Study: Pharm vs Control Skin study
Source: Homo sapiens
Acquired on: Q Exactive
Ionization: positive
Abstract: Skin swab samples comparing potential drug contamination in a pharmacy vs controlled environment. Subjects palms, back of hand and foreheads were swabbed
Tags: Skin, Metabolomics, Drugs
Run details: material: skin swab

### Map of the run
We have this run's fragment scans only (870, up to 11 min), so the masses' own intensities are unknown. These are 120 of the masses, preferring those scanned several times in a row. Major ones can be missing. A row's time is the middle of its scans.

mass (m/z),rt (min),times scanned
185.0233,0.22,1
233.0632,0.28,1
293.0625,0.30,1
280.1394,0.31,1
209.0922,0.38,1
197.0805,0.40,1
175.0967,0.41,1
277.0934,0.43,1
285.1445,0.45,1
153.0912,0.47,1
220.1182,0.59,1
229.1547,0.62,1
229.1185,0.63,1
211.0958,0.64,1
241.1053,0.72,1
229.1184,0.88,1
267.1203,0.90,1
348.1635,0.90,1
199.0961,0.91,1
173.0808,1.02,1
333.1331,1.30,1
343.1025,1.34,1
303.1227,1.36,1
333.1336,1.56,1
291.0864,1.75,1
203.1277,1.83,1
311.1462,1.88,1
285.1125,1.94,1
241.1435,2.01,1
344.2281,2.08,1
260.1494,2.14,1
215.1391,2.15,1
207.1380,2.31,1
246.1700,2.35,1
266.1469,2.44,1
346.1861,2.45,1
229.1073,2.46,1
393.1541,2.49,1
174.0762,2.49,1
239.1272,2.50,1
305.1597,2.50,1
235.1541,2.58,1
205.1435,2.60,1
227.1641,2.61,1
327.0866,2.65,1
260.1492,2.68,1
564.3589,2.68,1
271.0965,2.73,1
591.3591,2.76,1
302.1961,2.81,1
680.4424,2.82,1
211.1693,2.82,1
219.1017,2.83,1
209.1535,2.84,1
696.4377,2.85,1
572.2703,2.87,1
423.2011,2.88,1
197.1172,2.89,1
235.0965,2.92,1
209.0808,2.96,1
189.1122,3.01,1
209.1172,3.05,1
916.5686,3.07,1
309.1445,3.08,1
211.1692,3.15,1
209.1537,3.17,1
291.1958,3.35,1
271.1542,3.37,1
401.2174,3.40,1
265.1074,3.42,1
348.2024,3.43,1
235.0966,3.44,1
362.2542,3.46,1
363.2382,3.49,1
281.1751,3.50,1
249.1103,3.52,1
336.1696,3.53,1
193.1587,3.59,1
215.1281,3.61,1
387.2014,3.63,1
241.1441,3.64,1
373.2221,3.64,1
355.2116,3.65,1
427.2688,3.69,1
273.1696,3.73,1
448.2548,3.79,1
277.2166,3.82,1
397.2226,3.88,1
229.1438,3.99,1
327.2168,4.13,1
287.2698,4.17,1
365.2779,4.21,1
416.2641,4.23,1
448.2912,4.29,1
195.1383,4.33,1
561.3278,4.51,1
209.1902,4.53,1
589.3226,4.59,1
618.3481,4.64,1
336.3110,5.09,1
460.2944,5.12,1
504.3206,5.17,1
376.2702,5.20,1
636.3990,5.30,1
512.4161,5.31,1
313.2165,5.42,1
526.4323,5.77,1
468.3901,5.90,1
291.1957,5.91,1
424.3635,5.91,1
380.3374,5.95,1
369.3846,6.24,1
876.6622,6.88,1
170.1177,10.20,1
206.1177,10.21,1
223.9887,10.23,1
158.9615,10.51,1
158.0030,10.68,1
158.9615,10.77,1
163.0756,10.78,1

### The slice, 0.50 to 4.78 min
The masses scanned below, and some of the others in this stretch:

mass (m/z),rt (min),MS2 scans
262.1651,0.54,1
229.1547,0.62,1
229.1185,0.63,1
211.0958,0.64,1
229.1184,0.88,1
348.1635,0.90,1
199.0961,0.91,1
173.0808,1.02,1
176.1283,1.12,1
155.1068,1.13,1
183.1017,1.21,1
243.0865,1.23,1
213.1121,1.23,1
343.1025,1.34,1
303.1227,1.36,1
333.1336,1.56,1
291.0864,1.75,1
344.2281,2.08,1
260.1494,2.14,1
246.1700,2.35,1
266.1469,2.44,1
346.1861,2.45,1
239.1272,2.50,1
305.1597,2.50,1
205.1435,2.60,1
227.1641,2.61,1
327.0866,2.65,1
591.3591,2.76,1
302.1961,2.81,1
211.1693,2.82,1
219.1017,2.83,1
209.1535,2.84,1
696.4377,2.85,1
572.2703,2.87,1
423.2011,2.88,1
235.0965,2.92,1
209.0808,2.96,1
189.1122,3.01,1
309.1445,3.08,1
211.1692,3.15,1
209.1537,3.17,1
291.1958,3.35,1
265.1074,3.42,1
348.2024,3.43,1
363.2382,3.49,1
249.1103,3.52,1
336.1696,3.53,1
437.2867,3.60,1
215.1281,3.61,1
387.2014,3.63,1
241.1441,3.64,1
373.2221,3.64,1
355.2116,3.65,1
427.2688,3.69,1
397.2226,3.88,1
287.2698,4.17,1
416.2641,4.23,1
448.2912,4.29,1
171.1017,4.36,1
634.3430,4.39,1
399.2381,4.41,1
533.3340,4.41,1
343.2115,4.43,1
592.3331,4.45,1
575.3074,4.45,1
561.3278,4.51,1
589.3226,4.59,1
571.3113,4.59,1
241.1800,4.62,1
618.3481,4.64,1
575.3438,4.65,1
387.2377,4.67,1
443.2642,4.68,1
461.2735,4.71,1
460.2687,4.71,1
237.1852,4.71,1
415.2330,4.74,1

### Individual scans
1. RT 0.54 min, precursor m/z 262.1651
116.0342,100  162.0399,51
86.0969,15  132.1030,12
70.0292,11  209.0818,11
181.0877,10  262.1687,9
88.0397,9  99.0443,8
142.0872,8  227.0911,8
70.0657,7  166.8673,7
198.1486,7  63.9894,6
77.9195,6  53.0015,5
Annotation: C12H24NO5+; most likely C12H23NO5 as [M+H]+. No structure assigned.
Annotated peaks: m/z 53.0015 C3HO+; m/z 70.0292 C3H4NO+; m/z 70.0657 C4H8N+; m/z 86.0969 C5H12N+; m/z 88.0397 C3H6NO2+; m/z 99.0443 C5H7O2+; m/z 116.0342 C4H6NO3+; m/z 132.1030 C6H14NO2+; m/z 142.0872 C7H12NO2+; m/z 162.0399 C5H8NO5+; m/z 198.1486 C11H20NO2+

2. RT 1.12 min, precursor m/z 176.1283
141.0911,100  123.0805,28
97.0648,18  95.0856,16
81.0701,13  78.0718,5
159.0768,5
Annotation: C8H18NO3+; most likely C8H14O3 as [M+NH4]+. No structure assigned.
Annotated peaks: m/z 81.0701 C6H9+; m/z 95.0856 C7H11+; m/z 97.0648 C6H9O+; m/z 123.0805 C8H11O+; m/z 141.0911 C8H13O2+

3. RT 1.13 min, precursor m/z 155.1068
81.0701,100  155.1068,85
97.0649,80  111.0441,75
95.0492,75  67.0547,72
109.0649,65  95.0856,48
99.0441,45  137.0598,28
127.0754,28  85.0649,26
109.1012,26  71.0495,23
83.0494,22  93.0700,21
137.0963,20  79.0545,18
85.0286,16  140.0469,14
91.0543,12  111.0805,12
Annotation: C9H15O2+; most likely C9H14O2 as [M+H]+. No structure assigned.
Annotated peaks: m/z 67.0547 C5H7+; m/z 71.0495 C4H7O+; m/z 79.0545 C6H7+; m/z 81.0701 C6H9+; m/z 83.0494 C5H7O+; m/z 85.0286 C4H5O2+; m/z 85.0649 C5H9O+; m/z 91.0543 C7H7+; m/z 93.0700 C7H9+; m/z 95.0492 C6H7O+; m/z 95.0856 C7H11+; m/z 97.0649 C6H9O+; m/z 99.0441 C5H7O2+; m/z 109.0649 C7H9O+; m/z 109.1012 C8H13+; m/z 111.0441 C6H7O2+; m/z 111.0805 C7H11O+; m/z 127.0754 C7H11O2+; m/z 137.0963 C9H13O+; m/z 155.1068 precursor

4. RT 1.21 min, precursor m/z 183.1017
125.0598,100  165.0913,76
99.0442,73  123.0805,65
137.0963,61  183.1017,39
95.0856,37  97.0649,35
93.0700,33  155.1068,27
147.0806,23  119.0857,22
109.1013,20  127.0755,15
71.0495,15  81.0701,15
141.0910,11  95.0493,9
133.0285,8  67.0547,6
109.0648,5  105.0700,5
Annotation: The ion is C10H15O3+.
Annotated peaks: m/z 67.0547 C5H7+; m/z 71.0495 C4H7O+; m/z 81.0701 C6H9+; m/z 93.0700 C7H9+; m/z 95.0493 C6H7O+; m/z 95.0856 C7H11+; m/z 97.0649 C6H9O+; m/z 99.0442 C5H7O2+; m/z 105.0700 C8H9+; m/z 109.0648 C7H9O+; m/z 109.1013 C8H13+; m/z 119.0857 C9H11+; m/z 123.0805 C8H11O+; m/z 125.0598 C7H9O2+; m/z 127.0755 C7H11O2+; m/z 137.0963 C9H13O+; m/z 141.0910 C8H13O2+; m/z 147.0806 C10H11O+; m/z 155.1068 C9H15O2+; m/z 165.0913 C10H13O2+; m/z 183.1017 precursor

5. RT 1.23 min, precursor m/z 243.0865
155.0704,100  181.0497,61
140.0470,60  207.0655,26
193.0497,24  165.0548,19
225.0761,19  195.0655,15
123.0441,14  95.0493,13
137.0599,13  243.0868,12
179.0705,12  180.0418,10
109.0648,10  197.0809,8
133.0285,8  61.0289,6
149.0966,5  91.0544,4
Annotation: C11H15O6+; most likely C11H14O6 as [M+H]+. No structure assigned. Likely class: Organooxygen compounds.
Candidates for C11H14O6 [M+H]+, with the chance of each: 2,3-dihydroxy-1-(4-hydroxy-3,5-dimethoxyphenyl)propan-1-one, COc1cc(C(=O)C(O)CO)cc(OC)c1O: 0.48; methyl 2-hydroxy-2-(4-hydroxy-3,5-dimethoxyphenyl)acetate, COC(=O)C(O)c1cc(OC)c(O)c(OC)c1: 0.04; other: 0.48
Annotated peaks: m/z 61.0289 C2H5O2+; m/z 91.0544 C7H7+; m/z 95.0493 C6H7O+; m/z 109.0648 C7H9O+; m/z 123.0441 C7H7O2+; m/z 133.0285 C8H5O2+; m/z 137.0599 C8H9O2+; m/z 140.0470 C7H8O3+•; m/z 155.0704 C8H11O3+; m/z 165.0548 C9H9O3+; m/z 179.0705 C10H11O3+; m/z 180.0418 C9H8O4+•; m/z 181.0497 C9H9O4+; m/z 193.0497 C10H9O4+; m/z 195.0655 C10H11O4+; m/z 197.0809 C10H13O4+; m/z 207.0655 C11H11O4+; m/z 225.0761 C11H13O5+; m/z 243.0868 precursor

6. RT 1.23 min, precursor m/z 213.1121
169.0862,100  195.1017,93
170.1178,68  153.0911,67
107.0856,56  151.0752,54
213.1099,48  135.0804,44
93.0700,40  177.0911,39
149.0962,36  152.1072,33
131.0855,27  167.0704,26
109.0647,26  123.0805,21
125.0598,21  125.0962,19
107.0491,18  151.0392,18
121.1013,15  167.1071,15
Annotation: The ion is C11H17O4+.
Annotated peaks: m/z 93.0700 C7H9+; m/z 107.0491 C7H7O+; m/z 107.0856 C8H11+; m/z 109.0647 C7H9O+; m/z 121.1013 C9H13+; m/z 123.0805 C8H11O+; m/z 125.0598 C7H9O2+; m/z 125.0962 C8H13O+; m/z 131.0855 C10H11+; m/z 135.0804 C9H11O+; m/z 149.0962 C10H13O+; m/z 151.0392 C8H7O3+; m/z 151.0752 C9H11O2+; m/z 153.0911 C9H13O2+; m/z 167.0704 C9H11O3+; m/z 167.1071 C10H15O2+; m/z 169.0862 C9H13O3+; m/z 177.0911 C11H13O2+; m/z 195.1017 C11H15O3+; m/z 213.1099 precursor

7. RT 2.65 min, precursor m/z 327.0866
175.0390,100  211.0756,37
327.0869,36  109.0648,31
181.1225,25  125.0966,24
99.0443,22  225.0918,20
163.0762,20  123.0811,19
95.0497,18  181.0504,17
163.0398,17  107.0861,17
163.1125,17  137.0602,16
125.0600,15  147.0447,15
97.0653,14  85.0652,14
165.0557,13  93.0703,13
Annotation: Low-mass fragments fit 137.0602 C8H9O2+, 125.0966 C8H13O+, 125.0600 C7H9O2+, 109.0648 C7H9O+, 107.0861 C8H11+, 99.0443 C5H7O2+, 97.0653 C6H9O+, 95.0497 C6H7O+, 93.0703 C7H9+, 85.0652 C5H9O+.

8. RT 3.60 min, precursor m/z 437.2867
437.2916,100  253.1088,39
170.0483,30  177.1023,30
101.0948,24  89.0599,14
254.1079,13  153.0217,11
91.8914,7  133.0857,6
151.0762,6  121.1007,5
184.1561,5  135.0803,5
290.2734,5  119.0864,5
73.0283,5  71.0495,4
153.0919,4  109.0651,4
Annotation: Low-mass fragments fit 135.0803 C9H11O+, 133.0857 C6H13O3+, 109.0651 C7H9O+, 89.0599 C4H9O2+, 73.0283 C3H5O2+, 71.0495 C4H7O+.

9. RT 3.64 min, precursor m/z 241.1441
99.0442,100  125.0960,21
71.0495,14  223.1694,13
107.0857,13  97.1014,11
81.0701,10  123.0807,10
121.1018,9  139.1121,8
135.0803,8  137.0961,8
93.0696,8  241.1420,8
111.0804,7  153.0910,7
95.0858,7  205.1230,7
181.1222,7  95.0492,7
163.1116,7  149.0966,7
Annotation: C13H21O4+; most likely C13H20O4 as [M+H]+. No structure assigned.
Candidates for C13H20O4 [M+H]+, with the chance of each: 6,6-dimethylundecane-2,5,7,10-tetrone, CC(=O)CCC(=O)C(C)(C)C(=O)CCC(C)=O (in silico): 0.09; tridecane-2,5,9,12-tetrone, CC(=O)CCC(=O)CCCC(=O)CCC(C)=O: 0.08; other: 0.83
Annotated peaks: m/z 71.0495 C4H7O+; m/z 81.0701 C6H9+; m/z 93.0696 C7H9+; m/z 95.0492 C6H7O+; m/z 95.0858 C7H11+; m/z 97.1014 C7H13+; m/z 99.0442 C5H7O2+; m/z 107.0857 C8H11+; m/z 111.0804 C7H11O+; m/z 121.1018 C9H13+; m/z 123.0807 C8H11O+; m/z 125.0960 C8H13O+; m/z 135.0803 C9H11O+; m/z 137.0961 C9H13O+; m/z 139.1121 C9H15O+; m/z 149.0966 C10H13O+; m/z 153.0910 C9H13O2+; m/z 163.1116 C11H15O+; m/z 181.1222 C11H17O2+; m/z 205.1230 C13H17O2+; m/z 241.1420 precursor

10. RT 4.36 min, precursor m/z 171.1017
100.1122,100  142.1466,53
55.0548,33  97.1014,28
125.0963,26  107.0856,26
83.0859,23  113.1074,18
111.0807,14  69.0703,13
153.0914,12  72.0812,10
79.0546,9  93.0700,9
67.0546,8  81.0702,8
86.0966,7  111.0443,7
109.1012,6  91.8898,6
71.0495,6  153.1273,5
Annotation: C9H15O3+; most likely C9H14O3 as [M+H]+. No structure assigned.
Annotated peaks: m/z 55.0548 C4H7+; m/z 67.0546 C5H7+; m/z 69.0703 C5H9+; m/z 71.0495 C4H7O+; m/z 79.0546 C6H7+; m/z 81.0702 C6H9+; m/z 83.0859 C6H11+; m/z 93.0700 C7H9+; m/z 97.1014 C7H13+; m/z 107.0856 C8H11+; m/z 109.1012 C8H13+; m/z 111.0443 C6H7O2+; m/z 111.0807 C7H11O+; m/z 125.0963 C8H13O+; m/z 153.0914 C9H13O2+

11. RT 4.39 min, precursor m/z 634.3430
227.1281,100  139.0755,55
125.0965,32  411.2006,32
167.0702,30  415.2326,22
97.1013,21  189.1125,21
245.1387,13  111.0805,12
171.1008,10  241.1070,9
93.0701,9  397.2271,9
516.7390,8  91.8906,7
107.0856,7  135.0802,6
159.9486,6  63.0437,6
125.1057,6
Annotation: Tentative composition C30H52NO13+.
Annotated peaks: m/z 63.0437 C2H7O2+; m/z 93.0701 C7H9+; m/z 97.1013 C7H13+; m/z 107.0856 C8H11+; m/z 111.0805 C7H11O+; m/z 125.0965 C8H13O+; m/z 135.0802 C9H11O+; m/z 139.0755 C8H11O2+; m/z 167.0702 C9H11O3+; m/z 189.1125 C9H17O4+; m/z 227.1281 C12H19O4+; m/z 241.1070 C12H17O5+; m/z 245.1387 C12H21O5+; m/z 411.2006 C21H31O8+; m/z 415.2326 C21H35O8+

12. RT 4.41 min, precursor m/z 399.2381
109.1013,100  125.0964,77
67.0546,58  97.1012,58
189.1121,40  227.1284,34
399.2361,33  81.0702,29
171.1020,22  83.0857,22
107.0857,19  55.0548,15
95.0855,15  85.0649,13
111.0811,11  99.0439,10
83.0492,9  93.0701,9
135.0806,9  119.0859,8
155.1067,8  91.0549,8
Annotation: C21H35O7+; most likely C21H34O7 as [M+H]+. No structure assigned.
Annotated peaks: m/z 55.0548 C4H7+; m/z 67.0546 C5H7+; m/z 81.0702 C6H9+; m/z 83.0492 C5H7O+; m/z 83.0857 C6H11+; m/z 85.0649 C5H9O+; m/z 91.0549 C7H7+; m/z 93.0701 C7H9+; m/z 95.0855 C7H11+; m/z 97.1012 C7H13+; m/z 99.0439 C5H7O2+; m/z 107.0857 C8H11+; m/z 109.1013 C8H13+; m/z 111.0811 C7H11O+; m/z 119.0859 C9H11+; m/z 125.0964 C8H13O+; m/z 135.0806 C9H11O+; m/z 155.1067 C9H15O2+; m/z 171.1020 C9H15O3+; m/z 189.1121 C9H17O4+; m/z 227.1284 C12H19O4+; m/z 399.2361 precursor

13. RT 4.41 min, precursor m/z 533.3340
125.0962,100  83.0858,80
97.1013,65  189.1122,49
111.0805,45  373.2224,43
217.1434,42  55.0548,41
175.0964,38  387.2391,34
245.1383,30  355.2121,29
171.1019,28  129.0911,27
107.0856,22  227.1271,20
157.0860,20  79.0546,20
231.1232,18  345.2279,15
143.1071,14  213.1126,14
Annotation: Tentative composition C27H49O10+.
Annotated peaks: m/z 55.0548 C4H7+; m/z 79.0546 C6H7+; m/z 83.0858 C6H11+; m/z 97.1013 C7H13+; m/z 107.0856 C8H11+; m/z 111.0805 C7H11O+; m/z 125.0962 C8H13O+; m/z 129.0911 C7H13O2+; m/z 143.1071 C8H15O2+; m/z 157.0860 C8H13O3+; m/z 171.1019 C9H15O3+; m/z 175.0964 C8H15O4+; m/z 189.1122 C9H17O4+; m/z 213.1126 C11H17O4+; m/z 217.1434 C11H21O4+; m/z 227.1271 C12H19O4+; m/z 231.1232 C11H19O5+; m/z 245.1383 C12H21O5+; m/z 345.2279 C18H33O6+; m/z 355.2121 C19H31O6+; m/z 373.2224 C19H33O7+; m/z 387.2391 C20H35O7+

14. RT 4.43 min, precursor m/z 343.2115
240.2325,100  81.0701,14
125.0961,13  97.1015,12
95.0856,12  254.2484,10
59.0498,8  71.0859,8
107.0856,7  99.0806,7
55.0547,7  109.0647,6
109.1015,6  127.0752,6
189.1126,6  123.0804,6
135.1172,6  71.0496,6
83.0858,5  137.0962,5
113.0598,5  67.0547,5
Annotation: Tentative composition C18H31O6+. This ion alone may not settle the call. Some main peaks are unassigned, so the spectrum may be mixed.

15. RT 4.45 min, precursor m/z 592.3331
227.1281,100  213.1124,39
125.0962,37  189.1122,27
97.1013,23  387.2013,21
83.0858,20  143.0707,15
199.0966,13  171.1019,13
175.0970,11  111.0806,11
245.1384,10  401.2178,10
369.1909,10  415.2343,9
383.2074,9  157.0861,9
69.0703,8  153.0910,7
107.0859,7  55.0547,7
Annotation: Tentative composition C28H50NO12+.
Annotated peaks: m/z 55.0547 C4H7+; m/z 69.0703 C5H9+; m/z 83.0858 C6H11+; m/z 97.1013 C7H13+; m/z 107.0859 C8H11+; m/z 111.0806 C7H11O+; m/z 125.0962 C8H13O+; m/z 143.0707 C7H11O3+; m/z 153.0910 C9H13O2+; m/z 157.0861 C8H13O3+; m/z 171.1019 C9H15O3+; m/z 175.0970 C8H15O4+; m/z 189.1122 C9H17O4+; m/z 199.0966 C10H15O4+; m/z 213.1124 C11H17O4+; m/z 227.1281 C12H19O4+; m/z 245.1384 C12H21O5+; m/z 369.1909 C19H29O7+; m/z 383.2074 C20H31O7+; m/z 387.2013 C19H31O8+; m/z 401.2178 C20H33O8+; m/z 415.2343 C21H35O8+

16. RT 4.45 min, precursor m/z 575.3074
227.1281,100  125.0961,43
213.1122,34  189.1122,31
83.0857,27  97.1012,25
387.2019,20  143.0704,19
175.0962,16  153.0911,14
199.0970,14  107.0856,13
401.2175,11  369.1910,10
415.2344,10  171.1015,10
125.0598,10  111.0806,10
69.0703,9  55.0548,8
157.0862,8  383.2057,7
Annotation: Tentative composition C28H47O12+.
Annotated peaks: m/z 55.0548 C4H7+; m/z 69.0703 C5H9+; m/z 83.0857 C6H11+; m/z 97.1012 C7H13+; m/z 107.0856 C8H11+; m/z 111.0806 C7H11O+; m/z 125.0598 C7H9O2+; m/z 125.0961 C8H13O+; m/z 143.0704 C7H11O3+; m/z 153.0911 C9H13O2+; m/z 157.0862 C8H13O3+; m/z 171.1015 C9H15O3+; m/z 175.0962 C8H15O4+; m/z 189.1122 C9H17O4+; m/z 199.0970 C10H15O4+; m/z 213.1122 C11H17O4+; m/z 227.1281 C12H19O4+; m/z 369.1910 C19H29O7+; m/z 383.2057 C20H31O7+; m/z 387.2019 C19H31O8+; m/z 401.2175 C20H33O8+; m/z 415.2344 C21H35O8+

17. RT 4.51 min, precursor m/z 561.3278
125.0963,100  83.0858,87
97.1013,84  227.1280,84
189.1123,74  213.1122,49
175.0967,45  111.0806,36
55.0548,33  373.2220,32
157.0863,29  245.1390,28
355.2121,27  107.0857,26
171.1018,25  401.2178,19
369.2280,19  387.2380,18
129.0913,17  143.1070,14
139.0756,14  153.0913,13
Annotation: Tentative composition C28H49O11+.
Annotated peaks: m/z 55.0548 C4H7+; m/z 83.0858 C6H11+; m/z 97.1013 C7H13+; m/z 107.0857 C8H11+; m/z 111.0806 C7H11O+; m/z 125.0963 C8H13O+; m/z 129.0913 C7H13O2+; m/z 139.0756 C8H11O2+; m/z 143.1070 C8H15O2+; m/z 153.0913 C9H13O2+; m/z 157.0863 C8H13O3+; m/z 171.1018 C9H15O3+; m/z 175.0967 C8H15O4+; m/z 189.1123 C9H17O4+; m/z 213.1122 C11H17O4+; m/z 227.1280 C12H19O4+; m/z 245.1390 C12H21O5+; m/z 355.2121 C19H31O6+; m/z 369.2280 C20H33O6+; m/z 373.2220 C19H33O7+; m/z 387.2380 C20H35O7+; m/z 401.2178 C20H33O8+

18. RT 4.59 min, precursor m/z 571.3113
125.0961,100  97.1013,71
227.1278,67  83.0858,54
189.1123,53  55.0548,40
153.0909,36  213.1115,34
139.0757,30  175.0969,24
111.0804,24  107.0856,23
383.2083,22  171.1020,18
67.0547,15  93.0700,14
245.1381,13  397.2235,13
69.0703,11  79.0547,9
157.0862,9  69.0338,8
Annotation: C29H47O11+; most likely C29H46O11 as [M+H]+. No structure assigned.
Annotated peaks: m/z 55.0548 C4H7+; m/z 67.0547 C5H7+; m/z 69.0338 C4H5O+; m/z 69.0703 C5H9+; m/z 79.0547 C6H7+; m/z 83.0858 C6H11+; m/z 93.0700 C7H9+; m/z 97.1013 C7H13+; m/z 107.0856 C8H11+; m/z 111.0804 C7H11O+; m/z 125.0961 C8H13O+; m/z 139.0757 C8H11O2+; m/z 153.0909 C9H13O2+; m/z 157.0862 C8H13O3+; m/z 171.1020 C9H15O3+; m/z 175.0969 C8H15O4+; m/z 189.1123 C9H17O4+; m/z 213.1115 C11H17O4+; m/z 227.1278 C12H19O4+; m/z 245.1381 C12H21O5+; m/z 397.2235 C21H33O7+

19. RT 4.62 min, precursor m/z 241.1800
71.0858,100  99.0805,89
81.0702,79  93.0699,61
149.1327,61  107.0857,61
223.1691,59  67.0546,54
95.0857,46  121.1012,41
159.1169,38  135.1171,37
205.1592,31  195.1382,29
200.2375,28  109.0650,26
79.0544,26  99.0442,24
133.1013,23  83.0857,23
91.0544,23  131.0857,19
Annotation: Tentatively the lipid FA 14:2;O (C14H24O3, [M+H]+).
Annotated peaks: m/z 67.0546 C5H7+; m/z 71.0858 C5H11+; m/z 79.0544 C6H7+; m/z 81.0702 C6H9+; m/z 83.0857 C6H11+; m/z 91.0544 C7H7+; m/z 93.0699 C7H9+; m/z 95.0857 C7H11+; m/z 99.0442 C5H7O2+; m/z 99.0805 C6H11O+; m/z 107.0857 C8H11+; m/z 109.0650 C7H9O+; m/z 121.1012 C9H13+; m/z 131.0857 C10H11+; m/z 135.1171 C10H15+; m/z 149.1327 C11H17+; m/z 159.1169 C12H15+; m/z 195.1382 C12H19O2+; m/z 205.1592 C14H21O+; m/z 223.1691 C14H23O2+

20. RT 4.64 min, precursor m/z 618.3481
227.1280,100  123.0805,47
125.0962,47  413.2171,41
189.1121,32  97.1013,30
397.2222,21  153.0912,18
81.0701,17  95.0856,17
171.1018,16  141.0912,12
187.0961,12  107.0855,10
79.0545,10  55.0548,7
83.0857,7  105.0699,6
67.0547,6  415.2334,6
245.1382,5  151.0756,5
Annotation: Tentative composition C30H52NO12+. This ion alone may not settle the call.
Annotated peaks: m/z 55.0548 C4H7+; m/z 67.0547 C5H7+; m/z 79.0545 C6H7+; m/z 81.0701 C6H9+; m/z 83.0857 C6H11+; m/z 95.0856 C7H11+; m/z 97.1013 C7H13+; m/z 105.0699 C8H9+; m/z 107.0855 C8H11+; m/z 123.0805 C8H11O+; m/z 125.0962 C8H13O+; m/z 141.0912 C8H13O2+; m/z 151.0756 C9H11O2+; m/z 153.0912 C9H13O2+; m/z 171.1018 C9H15O3+; m/z 187.0961 C9H15O4+; m/z 189.1121 C9H17O4+; m/z 227.1280 C12H19O4+; m/z 245.1382 C12H21O5+; m/z 397.2222 C21H33O7+; m/z 413.2171 C21H33O8+; m/z 415.2334 C21H35O8+

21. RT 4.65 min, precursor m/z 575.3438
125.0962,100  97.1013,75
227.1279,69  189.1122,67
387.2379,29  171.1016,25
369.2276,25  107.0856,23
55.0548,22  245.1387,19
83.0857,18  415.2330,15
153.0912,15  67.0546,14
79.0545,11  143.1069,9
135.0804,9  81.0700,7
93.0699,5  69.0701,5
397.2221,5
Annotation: Tentative composition C29H51O11+.
Annotated peaks: m/z 55.0548 C4H7+; m/z 67.0546 C5H7+; m/z 69.0701 C5H9+; m/z 79.0545 C6H7+; m/z 81.0700 C6H9+; m/z 83.0857 C6H11+; m/z 93.0699 C7H9+; m/z 97.1013 C7H13+; m/z 107.0856 C8H11+; m/z 125.0962 C8H13O+; m/z 135.0804 C9H11O+; m/z 143.1069 C8H15O2+; m/z 153.0912 C9H13O2+; m/z 171.1016 C9H15O3+; m/z 189.1122 C9H17O4+; m/z 227.1279 C12H19O4+; m/z 245.1387 C12H21O5+; m/z 369.2276 C20H33O6+; m/z 387.2379 C20H35O7+; m/z 397.2221 C21H33O7+; m/z 415.2330 C21H35O8+

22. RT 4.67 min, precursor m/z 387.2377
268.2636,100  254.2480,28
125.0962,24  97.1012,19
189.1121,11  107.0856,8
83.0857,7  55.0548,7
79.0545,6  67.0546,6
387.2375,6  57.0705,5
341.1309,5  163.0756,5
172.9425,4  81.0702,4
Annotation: Tentative composition C20H35O7+. A better scan would help confirm this. Some main peaks are unassigned, so the spectrum may be mixed.

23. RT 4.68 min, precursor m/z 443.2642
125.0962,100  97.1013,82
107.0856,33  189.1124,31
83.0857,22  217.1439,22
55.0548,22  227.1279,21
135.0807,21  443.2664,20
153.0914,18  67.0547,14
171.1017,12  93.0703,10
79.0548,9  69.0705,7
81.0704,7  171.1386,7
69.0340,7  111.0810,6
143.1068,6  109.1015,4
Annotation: Tentative composition C23H39O8+.
Annotated peaks: m/z 55.0548 C4H7+; m/z 67.0547 C5H7+; m/z 69.0340 C4H5O+; m/z 69.0705 C5H9+; m/z 79.0548 C6H7+; m/z 81.0704 C6H9+; m/z 83.0857 C6H11+; m/z 93.0703 C7H9+; m/z 97.1013 C7H13+; m/z 107.0856 C8H11+; m/z 109.1015 C8H13+; m/z 111.0810 C7H11O+; m/z 125.0962 C8H13O+; m/z 135.0807 C9H11O+; m/z 143.1068 C8H15O2+; m/z 153.0914 C9H13O2+; m/z 171.1017 C9H15O3+; m/z 171.1386 C10H19O2+; m/z 189.1124 C9H17O4+; m/z 217.1439 C11H21O4+; m/z 227.1279 C12H19O4+; m/z 443.2664 precursor

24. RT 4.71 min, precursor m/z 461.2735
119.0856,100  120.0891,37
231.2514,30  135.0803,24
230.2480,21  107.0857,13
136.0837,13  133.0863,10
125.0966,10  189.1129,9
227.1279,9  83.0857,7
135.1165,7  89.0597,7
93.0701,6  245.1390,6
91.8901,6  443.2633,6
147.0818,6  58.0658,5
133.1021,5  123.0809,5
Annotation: C23H41O9+; most likely C23H40O9 as [M+H]+. No structure assigned. A better scan would help confirm this.
Annotated peaks: m/z 83.0857 C6H11+; m/z 89.0597 C4H9O2+; m/z 93.0701 C7H9+; m/z 107.0857 C8H11+; m/z 119.0856 C9H11+; m/z 123.0809 C8H11O+; m/z 125.0966 C8H13O+; m/z 133.0863 C6H13O3+; m/z 133.1021 C10H13+; m/z 135.0803 C9H11O+; m/z 135.1165 C10H15+; m/z 189.1129 C9H17O4+; m/z 227.1279 C12H19O4+; m/z 245.1390 C12H21O5+; m/z 443.2633 C23H39O8+

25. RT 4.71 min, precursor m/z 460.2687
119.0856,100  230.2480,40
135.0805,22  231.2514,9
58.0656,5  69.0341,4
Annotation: Tentative composition C26H38NO6+. A better scan would help confirm this.
Annotated peaks: m/z 58.0656 C3H8N+; m/z 69.0341 C4H5O+; m/z 119.0856 C9H11+; m/z 135.0805 C9H11O+; m/z 230.2480 C14H32NO+

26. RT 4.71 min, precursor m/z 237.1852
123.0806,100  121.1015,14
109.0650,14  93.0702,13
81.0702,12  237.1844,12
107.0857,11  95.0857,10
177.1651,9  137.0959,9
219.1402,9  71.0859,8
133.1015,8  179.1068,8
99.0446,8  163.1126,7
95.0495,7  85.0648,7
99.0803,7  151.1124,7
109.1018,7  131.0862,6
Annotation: C15H25O2+; most likely C15H24O2 as [M+H]+. No structure assigned.
Annotated peaks: m/z 71.0859 C5H11+; m/z 81.0702 C6H9+; m/z 85.0648 C5H9O+; m/z 93.0702 C7H9+; m/z 95.0495 C6H7O+; m/z 95.0857 C7H11+; m/z 99.0446 C5H7O2+; m/z 99.0803 C6H11O+; m/z 107.0857 C8H11+; m/z 109.0650 C7H9O+; m/z 109.1018 C8H13+; m/z 121.1015 C9H13+; m/z 123.0806 C8H11O+; m/z 133.1015 C10H13+; m/z 137.0959 C9H13O+; m/z 151.1124 C10H15O+; m/z 163.1126 C11H15O+; m/z 179.1068 C11H15O2+; m/z 237.1844 precursor

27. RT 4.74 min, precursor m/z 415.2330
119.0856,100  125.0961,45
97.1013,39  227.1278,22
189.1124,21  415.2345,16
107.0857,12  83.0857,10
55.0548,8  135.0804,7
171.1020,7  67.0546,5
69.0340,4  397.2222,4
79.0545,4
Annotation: The ion is C21H35O8+. A better scan would help confirm this.
Annotated peaks: m/z 55.0548 C4H7+; m/z 67.0546 C5H7+; m/z 69.0340 C4H5O+; m/z 79.0545 C6H7+; m/z 83.0857 C6H11+; m/z 97.1013 C7H13+; m/z 107.0857 C8H11+; m/z 119.0856 C9H11+; m/z 125.0961 C8H13O+; m/z 135.0804 C9H11O+; m/z 171.1020 C9H15O3+; m/z 189.1124 C9H17O4+; m/z 227.1278 C12H19O4+; m/z 397.2222 C21H33O7+; m/z 415.2345 precursor

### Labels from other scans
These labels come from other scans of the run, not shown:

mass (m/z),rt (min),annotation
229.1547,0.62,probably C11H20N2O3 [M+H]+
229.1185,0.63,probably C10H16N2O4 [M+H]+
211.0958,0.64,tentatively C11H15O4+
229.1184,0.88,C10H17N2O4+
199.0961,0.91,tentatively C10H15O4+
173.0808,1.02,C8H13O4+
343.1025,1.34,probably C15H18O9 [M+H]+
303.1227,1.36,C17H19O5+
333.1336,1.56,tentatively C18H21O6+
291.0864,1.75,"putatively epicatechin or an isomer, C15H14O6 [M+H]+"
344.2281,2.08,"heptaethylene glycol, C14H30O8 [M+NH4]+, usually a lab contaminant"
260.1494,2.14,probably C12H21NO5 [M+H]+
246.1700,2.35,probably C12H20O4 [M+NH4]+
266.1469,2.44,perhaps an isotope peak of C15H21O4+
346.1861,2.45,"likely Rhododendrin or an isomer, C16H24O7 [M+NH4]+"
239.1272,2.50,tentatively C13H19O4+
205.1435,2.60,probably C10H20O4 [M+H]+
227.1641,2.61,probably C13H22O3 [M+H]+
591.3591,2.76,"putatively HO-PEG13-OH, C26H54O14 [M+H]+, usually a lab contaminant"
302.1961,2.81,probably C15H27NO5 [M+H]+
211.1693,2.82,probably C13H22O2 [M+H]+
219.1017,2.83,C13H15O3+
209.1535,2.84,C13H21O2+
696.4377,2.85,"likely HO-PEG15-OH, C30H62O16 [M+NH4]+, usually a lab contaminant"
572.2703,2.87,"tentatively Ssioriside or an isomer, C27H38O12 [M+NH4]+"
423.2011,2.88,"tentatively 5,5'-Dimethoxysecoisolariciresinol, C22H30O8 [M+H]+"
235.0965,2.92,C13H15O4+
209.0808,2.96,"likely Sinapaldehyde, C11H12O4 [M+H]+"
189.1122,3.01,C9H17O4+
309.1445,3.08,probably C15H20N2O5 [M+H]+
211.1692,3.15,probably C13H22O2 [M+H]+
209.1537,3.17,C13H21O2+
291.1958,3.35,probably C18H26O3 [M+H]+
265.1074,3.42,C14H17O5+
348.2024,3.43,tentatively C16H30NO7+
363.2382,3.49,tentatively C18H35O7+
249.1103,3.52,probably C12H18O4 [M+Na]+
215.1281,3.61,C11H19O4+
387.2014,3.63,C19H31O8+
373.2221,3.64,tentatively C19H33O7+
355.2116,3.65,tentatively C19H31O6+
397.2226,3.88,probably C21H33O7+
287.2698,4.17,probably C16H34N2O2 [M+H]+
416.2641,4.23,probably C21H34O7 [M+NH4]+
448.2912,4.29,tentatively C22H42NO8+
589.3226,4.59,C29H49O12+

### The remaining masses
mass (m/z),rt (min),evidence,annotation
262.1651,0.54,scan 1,probably C12H23NO5 [M+H]+
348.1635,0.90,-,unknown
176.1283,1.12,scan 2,probably C8H14O3 [M+NH4]+
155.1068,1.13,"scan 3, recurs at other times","probably C9H14O2 [M+H]+ (perhaps background, or a peak's tail)"
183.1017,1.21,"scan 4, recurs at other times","C10H15O3+ (perhaps background, or a peak's tail)"
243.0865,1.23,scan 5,probably C11H14O6 [M+H]+
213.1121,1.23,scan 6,C11H17O4+
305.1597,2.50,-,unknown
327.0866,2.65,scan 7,unknown
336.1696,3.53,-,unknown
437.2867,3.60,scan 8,unknown
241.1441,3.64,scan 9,probably C13H20O4 [M+H]+
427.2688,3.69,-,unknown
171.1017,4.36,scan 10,probably C9H14O3 [M+H]+
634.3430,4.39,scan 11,tentatively C30H52NO13+
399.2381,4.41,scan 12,probably C21H34O7 [M+H]+
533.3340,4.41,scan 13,tentatively C27H49O10+
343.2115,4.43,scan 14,tentatively C18H31O6+ (the spectrum may be mixed)
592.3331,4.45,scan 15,tentatively C28H50NO12+
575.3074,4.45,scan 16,tentatively C28H47O12+
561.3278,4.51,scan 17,tentatively C28H49O11+
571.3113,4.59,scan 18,probably C29H46O11 [M+H]+
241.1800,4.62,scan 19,"tentatively FA 14:2;O, C14H24O3 [M+H]+"
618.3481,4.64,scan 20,tentatively C30H52NO12+
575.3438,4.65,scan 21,tentatively C29H51O11+
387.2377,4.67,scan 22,tentatively C20H35O7+ (the spectrum may be mixed)
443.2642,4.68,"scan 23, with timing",probably [M+H-H2O]+ of the molecule that gives 461.2735 (C23H40O9)
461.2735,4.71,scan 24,probably C23H40O9 [M+H]+
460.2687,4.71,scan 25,tentatively C26H38NO6+
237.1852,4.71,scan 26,probably C15H24O2 [M+H]+
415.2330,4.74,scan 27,probably C21H35O8+

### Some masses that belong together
- At 4.71 min, 2 masses probably come from one molecule, C23H40O9: 461.2735 [M+H]+ and 443.2642 [M+H-H2O]+.